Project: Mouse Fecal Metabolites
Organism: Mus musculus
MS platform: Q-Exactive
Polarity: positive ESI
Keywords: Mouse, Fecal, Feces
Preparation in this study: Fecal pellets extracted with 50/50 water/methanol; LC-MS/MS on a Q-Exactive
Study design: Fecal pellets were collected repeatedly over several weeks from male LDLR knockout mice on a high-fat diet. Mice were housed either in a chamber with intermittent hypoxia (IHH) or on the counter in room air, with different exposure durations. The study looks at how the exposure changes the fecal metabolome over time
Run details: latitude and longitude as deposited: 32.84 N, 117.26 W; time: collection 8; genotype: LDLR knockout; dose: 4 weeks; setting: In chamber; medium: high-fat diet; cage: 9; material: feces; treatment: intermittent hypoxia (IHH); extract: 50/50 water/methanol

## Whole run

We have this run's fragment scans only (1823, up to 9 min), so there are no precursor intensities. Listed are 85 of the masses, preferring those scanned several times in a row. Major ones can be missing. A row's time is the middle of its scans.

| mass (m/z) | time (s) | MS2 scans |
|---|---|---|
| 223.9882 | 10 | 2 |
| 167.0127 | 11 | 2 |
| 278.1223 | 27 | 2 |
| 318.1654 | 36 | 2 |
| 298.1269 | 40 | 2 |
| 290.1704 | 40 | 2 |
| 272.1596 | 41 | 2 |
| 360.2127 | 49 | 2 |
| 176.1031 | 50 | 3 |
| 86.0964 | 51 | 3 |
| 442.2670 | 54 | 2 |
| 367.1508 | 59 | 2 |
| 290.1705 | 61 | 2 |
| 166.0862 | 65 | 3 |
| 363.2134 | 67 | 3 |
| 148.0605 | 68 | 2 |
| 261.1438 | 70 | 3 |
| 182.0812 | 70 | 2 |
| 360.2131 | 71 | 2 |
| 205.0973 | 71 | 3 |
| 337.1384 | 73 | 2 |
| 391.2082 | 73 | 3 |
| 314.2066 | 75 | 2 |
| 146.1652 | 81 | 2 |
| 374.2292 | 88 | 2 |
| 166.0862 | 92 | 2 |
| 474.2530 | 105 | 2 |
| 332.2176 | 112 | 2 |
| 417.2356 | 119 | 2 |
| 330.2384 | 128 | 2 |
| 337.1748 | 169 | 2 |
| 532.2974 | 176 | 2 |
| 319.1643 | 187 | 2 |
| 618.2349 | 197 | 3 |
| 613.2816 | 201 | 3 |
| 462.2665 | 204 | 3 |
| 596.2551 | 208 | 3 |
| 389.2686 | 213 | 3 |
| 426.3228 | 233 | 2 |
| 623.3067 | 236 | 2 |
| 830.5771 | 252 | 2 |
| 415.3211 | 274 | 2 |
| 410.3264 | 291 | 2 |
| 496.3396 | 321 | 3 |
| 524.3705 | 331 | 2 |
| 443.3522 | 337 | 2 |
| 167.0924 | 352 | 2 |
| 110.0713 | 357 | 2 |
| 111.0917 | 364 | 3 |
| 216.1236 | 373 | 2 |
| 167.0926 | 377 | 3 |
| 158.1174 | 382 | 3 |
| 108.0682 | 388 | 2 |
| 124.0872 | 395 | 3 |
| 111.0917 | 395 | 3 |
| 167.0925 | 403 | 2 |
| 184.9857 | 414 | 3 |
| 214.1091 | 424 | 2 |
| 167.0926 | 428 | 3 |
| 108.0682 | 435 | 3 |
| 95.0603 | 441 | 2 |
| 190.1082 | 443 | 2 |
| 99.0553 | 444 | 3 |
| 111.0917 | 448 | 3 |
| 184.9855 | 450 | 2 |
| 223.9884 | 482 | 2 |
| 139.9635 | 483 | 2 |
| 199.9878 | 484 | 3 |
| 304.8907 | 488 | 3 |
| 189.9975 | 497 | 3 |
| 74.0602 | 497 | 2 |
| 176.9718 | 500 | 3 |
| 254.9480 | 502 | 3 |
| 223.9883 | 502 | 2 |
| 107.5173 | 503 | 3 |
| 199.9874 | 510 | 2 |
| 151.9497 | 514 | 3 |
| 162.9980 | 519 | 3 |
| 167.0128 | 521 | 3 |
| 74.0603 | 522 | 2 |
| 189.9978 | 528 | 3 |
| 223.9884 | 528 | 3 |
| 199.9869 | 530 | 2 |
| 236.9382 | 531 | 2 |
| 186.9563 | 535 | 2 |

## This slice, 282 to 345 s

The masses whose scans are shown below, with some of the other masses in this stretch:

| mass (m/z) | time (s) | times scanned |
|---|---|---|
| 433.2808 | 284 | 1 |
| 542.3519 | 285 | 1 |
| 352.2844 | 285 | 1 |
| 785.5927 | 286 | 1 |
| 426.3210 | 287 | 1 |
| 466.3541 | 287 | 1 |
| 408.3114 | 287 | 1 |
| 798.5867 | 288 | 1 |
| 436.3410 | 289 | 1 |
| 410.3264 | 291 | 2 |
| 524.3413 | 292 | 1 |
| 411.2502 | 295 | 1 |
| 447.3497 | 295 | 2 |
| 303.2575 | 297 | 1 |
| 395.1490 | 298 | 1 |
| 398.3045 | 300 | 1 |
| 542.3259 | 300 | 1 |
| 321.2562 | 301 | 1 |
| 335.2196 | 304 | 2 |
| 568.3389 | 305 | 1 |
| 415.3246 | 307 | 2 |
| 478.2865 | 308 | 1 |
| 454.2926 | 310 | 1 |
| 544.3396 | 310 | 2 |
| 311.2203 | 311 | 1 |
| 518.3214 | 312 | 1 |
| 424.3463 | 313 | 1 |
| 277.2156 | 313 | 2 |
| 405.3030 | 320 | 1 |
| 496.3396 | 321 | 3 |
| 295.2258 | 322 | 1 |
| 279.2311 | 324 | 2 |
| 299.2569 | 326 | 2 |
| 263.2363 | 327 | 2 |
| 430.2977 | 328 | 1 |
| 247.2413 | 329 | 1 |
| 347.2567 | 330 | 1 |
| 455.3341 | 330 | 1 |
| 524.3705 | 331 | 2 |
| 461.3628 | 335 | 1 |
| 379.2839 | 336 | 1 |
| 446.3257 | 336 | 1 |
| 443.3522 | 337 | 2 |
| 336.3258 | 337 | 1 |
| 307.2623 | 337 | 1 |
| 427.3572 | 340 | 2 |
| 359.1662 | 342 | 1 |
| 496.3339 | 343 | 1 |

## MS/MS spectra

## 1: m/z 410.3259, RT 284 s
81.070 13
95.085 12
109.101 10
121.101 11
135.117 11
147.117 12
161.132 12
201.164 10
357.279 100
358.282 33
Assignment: [M+NH4]+, C24H40O4, CC(CCC(=O)O)C1CCC2C3C(O)CC4CC(O)CCC4(C)C3CCC12C, ChenoDeoxyCholic acid [level 2] Alternative with the same formula: Deoxycholic acid (CC(CCC(=O)O)C1CCC2C3CCC4CC(O)CCC4(C)C3CC(O)C12C). Compound class: Steroids and steroid derivatives.

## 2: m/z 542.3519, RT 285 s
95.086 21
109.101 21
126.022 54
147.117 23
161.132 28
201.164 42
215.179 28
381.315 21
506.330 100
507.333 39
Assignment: Level 3: related to the [M+H]+ ion of Tauro-Obeticholic acid, CCC1C(O)C2C3CCC(C(C)CCC(=O)NCCS(=O)(=O)O)C3(C)CCC2C2(C)CCC(O)CC12, with +CH2 (+14.0157 Da). Likely C29H51NO6S, observed as [M+H]+. The link is tentative.

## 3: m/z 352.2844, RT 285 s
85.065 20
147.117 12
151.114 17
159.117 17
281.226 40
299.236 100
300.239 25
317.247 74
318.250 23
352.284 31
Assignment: The ion is C21H38NO3+. Confidence 1.00. Likely class: Steroids and steroid derivatives.

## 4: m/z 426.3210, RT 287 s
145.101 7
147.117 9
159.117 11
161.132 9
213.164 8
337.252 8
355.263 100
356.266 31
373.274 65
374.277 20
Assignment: Putatively cholic acid (C24H40O5, [M+NH4]+): CC(CCC(=O)O)C1CCC2C3C(O)CC4CC(O)CCC4(C)C3CC(O)C12C. Belongs to Lipids and lipid-like molecules / Steroids and steroid derivatives.

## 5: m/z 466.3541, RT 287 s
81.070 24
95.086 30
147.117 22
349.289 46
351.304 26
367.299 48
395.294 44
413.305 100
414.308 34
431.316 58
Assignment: C27H48NO5+; most likely C27H44O5 as [M+NH4]+. No structure assigned. Confidence 0.94.

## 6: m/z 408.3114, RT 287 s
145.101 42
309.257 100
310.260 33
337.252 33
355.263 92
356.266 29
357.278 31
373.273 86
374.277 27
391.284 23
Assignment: C24H38O4, [M+NH4]+: 12-Ketolithocholic acid or an isomer (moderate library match). CC(CCC(=O)O)C1CCC2C3CCC4CC(O)CCC4(C)C3CC(=O)C12C. Compound class: Lipids and lipid-like molecules / Steroids and steroid derivatives.

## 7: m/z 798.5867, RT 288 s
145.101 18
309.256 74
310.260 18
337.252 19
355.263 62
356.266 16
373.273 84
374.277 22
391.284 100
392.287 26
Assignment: Elutes with scan 6, and together they fit one molecule, C24H38O4, as [M+NH4]+ there and [2M+NH4]+ here. That would make the ion C48H80NO8+.

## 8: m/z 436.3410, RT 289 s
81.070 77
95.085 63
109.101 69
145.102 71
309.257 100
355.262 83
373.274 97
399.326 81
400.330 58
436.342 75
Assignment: The ion is C26H46NO4+. Confidence 0.98. Likely class: Steroids and steroid derivatives.

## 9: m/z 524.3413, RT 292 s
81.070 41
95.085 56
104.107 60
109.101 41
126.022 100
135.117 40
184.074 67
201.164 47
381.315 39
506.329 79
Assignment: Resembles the [M+H-H2O]+ spectrum of Taurodeoxycholic acid (CC(CCC(=O)NCCS(=O)(=O)O)C1CCC2C3CCC4CC(O)CCC4(C)C3CC(O)C12C, m/z 482.2935); the precursor differs by +C3H6. That gives C29H50NO5S+. Treat the relationship as a lead only.

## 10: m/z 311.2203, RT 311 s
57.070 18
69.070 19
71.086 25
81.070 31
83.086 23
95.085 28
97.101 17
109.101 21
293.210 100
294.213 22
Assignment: Level 3: related to the [M+H-H2O]+ ion of 8-hydroxy-8-(3-octyloxiran-2-yl)octanoic acid, CCCCCCCCC1OC1C(O)CCCCCCC(=O)O, with +O -H2 (+13.9793 Da). That gives C18H31O4+. The scaffold is a hypothesis.

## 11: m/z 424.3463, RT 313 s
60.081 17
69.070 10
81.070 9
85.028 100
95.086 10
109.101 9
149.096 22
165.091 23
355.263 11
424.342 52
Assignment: Small ions: 109.101 C8H13+, 95.086 C7H11+, 85.028 C4H5O2+, 69.070 C5H9+, 60.081 C3H10N+. Often a marker: 85.028 (the acylcarnitine marker); isomers are possible.

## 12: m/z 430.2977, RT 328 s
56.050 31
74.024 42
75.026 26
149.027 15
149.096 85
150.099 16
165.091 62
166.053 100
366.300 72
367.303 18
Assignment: C23H44NO4S+; most likely C23H43NO4S as [M+H]+. No structure assigned. Confidence 0.78. Likely class: Carboxylic acids and derivatives.

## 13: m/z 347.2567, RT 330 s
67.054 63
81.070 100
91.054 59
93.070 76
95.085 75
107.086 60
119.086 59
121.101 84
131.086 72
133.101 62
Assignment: The ion is C22H35O3+. Confidence 1.00.

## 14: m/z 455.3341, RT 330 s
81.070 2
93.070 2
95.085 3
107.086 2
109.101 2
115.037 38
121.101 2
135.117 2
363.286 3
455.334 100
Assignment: C24H48NaO6+; most likely C24H48O6 as [M+Na]+. No structure assigned. Confidence 0.91.

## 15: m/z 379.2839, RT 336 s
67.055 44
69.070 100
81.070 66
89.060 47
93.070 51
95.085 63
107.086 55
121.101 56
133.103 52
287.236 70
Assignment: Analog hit: MG 18:3 | [M+H]+ | delta +26.0157 | +C2H2. That gives C23H38O4 ([M+H]+). The scaffold is a hypothesis.

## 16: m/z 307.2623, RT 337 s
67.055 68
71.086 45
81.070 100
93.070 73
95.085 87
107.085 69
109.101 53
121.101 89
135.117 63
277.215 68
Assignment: A weak lead: FA 20:3, C20H34O2, [M+H]+. Confidence 0.65.

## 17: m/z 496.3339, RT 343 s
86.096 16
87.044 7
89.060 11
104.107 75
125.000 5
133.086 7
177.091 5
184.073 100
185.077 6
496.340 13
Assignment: Small ions: 104.107 C5H14NO+, 89.060 C4H9O2+, 87.044 C4H7O2+, 86.096 C5H12N+. Often a marker: 104.107 (choline); isomers are possible.

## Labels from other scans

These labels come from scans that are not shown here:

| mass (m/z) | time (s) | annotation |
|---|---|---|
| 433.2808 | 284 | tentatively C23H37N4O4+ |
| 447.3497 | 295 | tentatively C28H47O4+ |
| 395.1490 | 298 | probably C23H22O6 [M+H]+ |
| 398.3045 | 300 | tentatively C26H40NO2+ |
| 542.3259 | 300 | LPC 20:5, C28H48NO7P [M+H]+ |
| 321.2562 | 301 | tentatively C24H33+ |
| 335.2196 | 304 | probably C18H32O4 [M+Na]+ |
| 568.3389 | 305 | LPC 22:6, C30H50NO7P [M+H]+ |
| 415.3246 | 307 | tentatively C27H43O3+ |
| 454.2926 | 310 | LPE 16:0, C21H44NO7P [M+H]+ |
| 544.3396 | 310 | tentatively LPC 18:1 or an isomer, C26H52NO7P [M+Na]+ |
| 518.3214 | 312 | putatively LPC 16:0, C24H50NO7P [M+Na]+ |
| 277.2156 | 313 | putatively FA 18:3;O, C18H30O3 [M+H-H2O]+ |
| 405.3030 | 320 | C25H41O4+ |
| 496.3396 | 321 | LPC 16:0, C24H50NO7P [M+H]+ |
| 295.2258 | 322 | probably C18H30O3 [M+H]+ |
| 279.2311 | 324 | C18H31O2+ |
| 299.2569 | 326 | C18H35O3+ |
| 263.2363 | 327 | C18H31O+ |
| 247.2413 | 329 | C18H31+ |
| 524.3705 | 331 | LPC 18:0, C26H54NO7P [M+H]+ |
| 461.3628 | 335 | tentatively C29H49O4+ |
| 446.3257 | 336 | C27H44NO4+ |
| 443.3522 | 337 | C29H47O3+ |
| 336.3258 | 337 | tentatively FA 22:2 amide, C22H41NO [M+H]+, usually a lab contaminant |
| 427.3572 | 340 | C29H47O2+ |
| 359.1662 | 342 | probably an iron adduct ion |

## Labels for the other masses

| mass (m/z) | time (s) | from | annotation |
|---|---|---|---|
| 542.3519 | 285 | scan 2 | probably C29H51NO6S [M+H]+ |
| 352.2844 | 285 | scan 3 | C21H38NO3+ |
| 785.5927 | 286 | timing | probably [2M+H]+ of the molecule that gives 410.3264 (putatively ChenoDeoxyCholic acid or an isomer) |
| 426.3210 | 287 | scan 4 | putatively cholic acid, C24H40O5 [M+NH4]+ |
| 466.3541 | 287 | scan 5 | probably C27H44O5 [M+NH4]+ |
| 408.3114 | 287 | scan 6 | tentatively 12-Ketolithocholic acid or an isomer, C24H38O4 [M+NH4]+ |
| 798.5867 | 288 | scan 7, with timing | probably [2M+NH4]+ of the molecule that gives 408.3114 (tentatively 12-Ketolithocholic acid or an isomer) |
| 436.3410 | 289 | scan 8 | C26H46NO4+ |
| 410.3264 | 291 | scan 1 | putatively ChenoDeoxyCholic acid or an isomer, C24H40O4 [M+NH4]+ |
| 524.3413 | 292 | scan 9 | C29H50NO5S+ |
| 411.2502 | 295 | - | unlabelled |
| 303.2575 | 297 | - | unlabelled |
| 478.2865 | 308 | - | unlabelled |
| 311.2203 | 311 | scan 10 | C18H31O4+ |
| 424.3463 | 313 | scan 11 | unlabelled |
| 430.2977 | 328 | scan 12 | probably C23H43NO4S [M+H]+ |
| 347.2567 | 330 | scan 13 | C22H35O3+ |
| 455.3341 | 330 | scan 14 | probably C24H48O6 [M+Na]+ |
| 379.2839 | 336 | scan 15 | probably C23H38O4 [M+H]+ |
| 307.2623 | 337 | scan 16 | tentatively FA 20:3, C20H34O2 [M+H]+ |
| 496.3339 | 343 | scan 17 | unlabelled |

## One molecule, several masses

- At 287 s, 2 masses probably come from one molecule, tentatively 12-Ketolithocholic acid or an isomer (C24H38O4): 408.3114 [M+NH4]+ and 798.5867 [2M+NH4]+.
- At 291 s, 2 masses probably come from one molecule, putatively ChenoDeoxyCholic acid or an isomer (C24H40O4): 410.3264 [M+NH4]+ and 785.5927 [2M+H]+.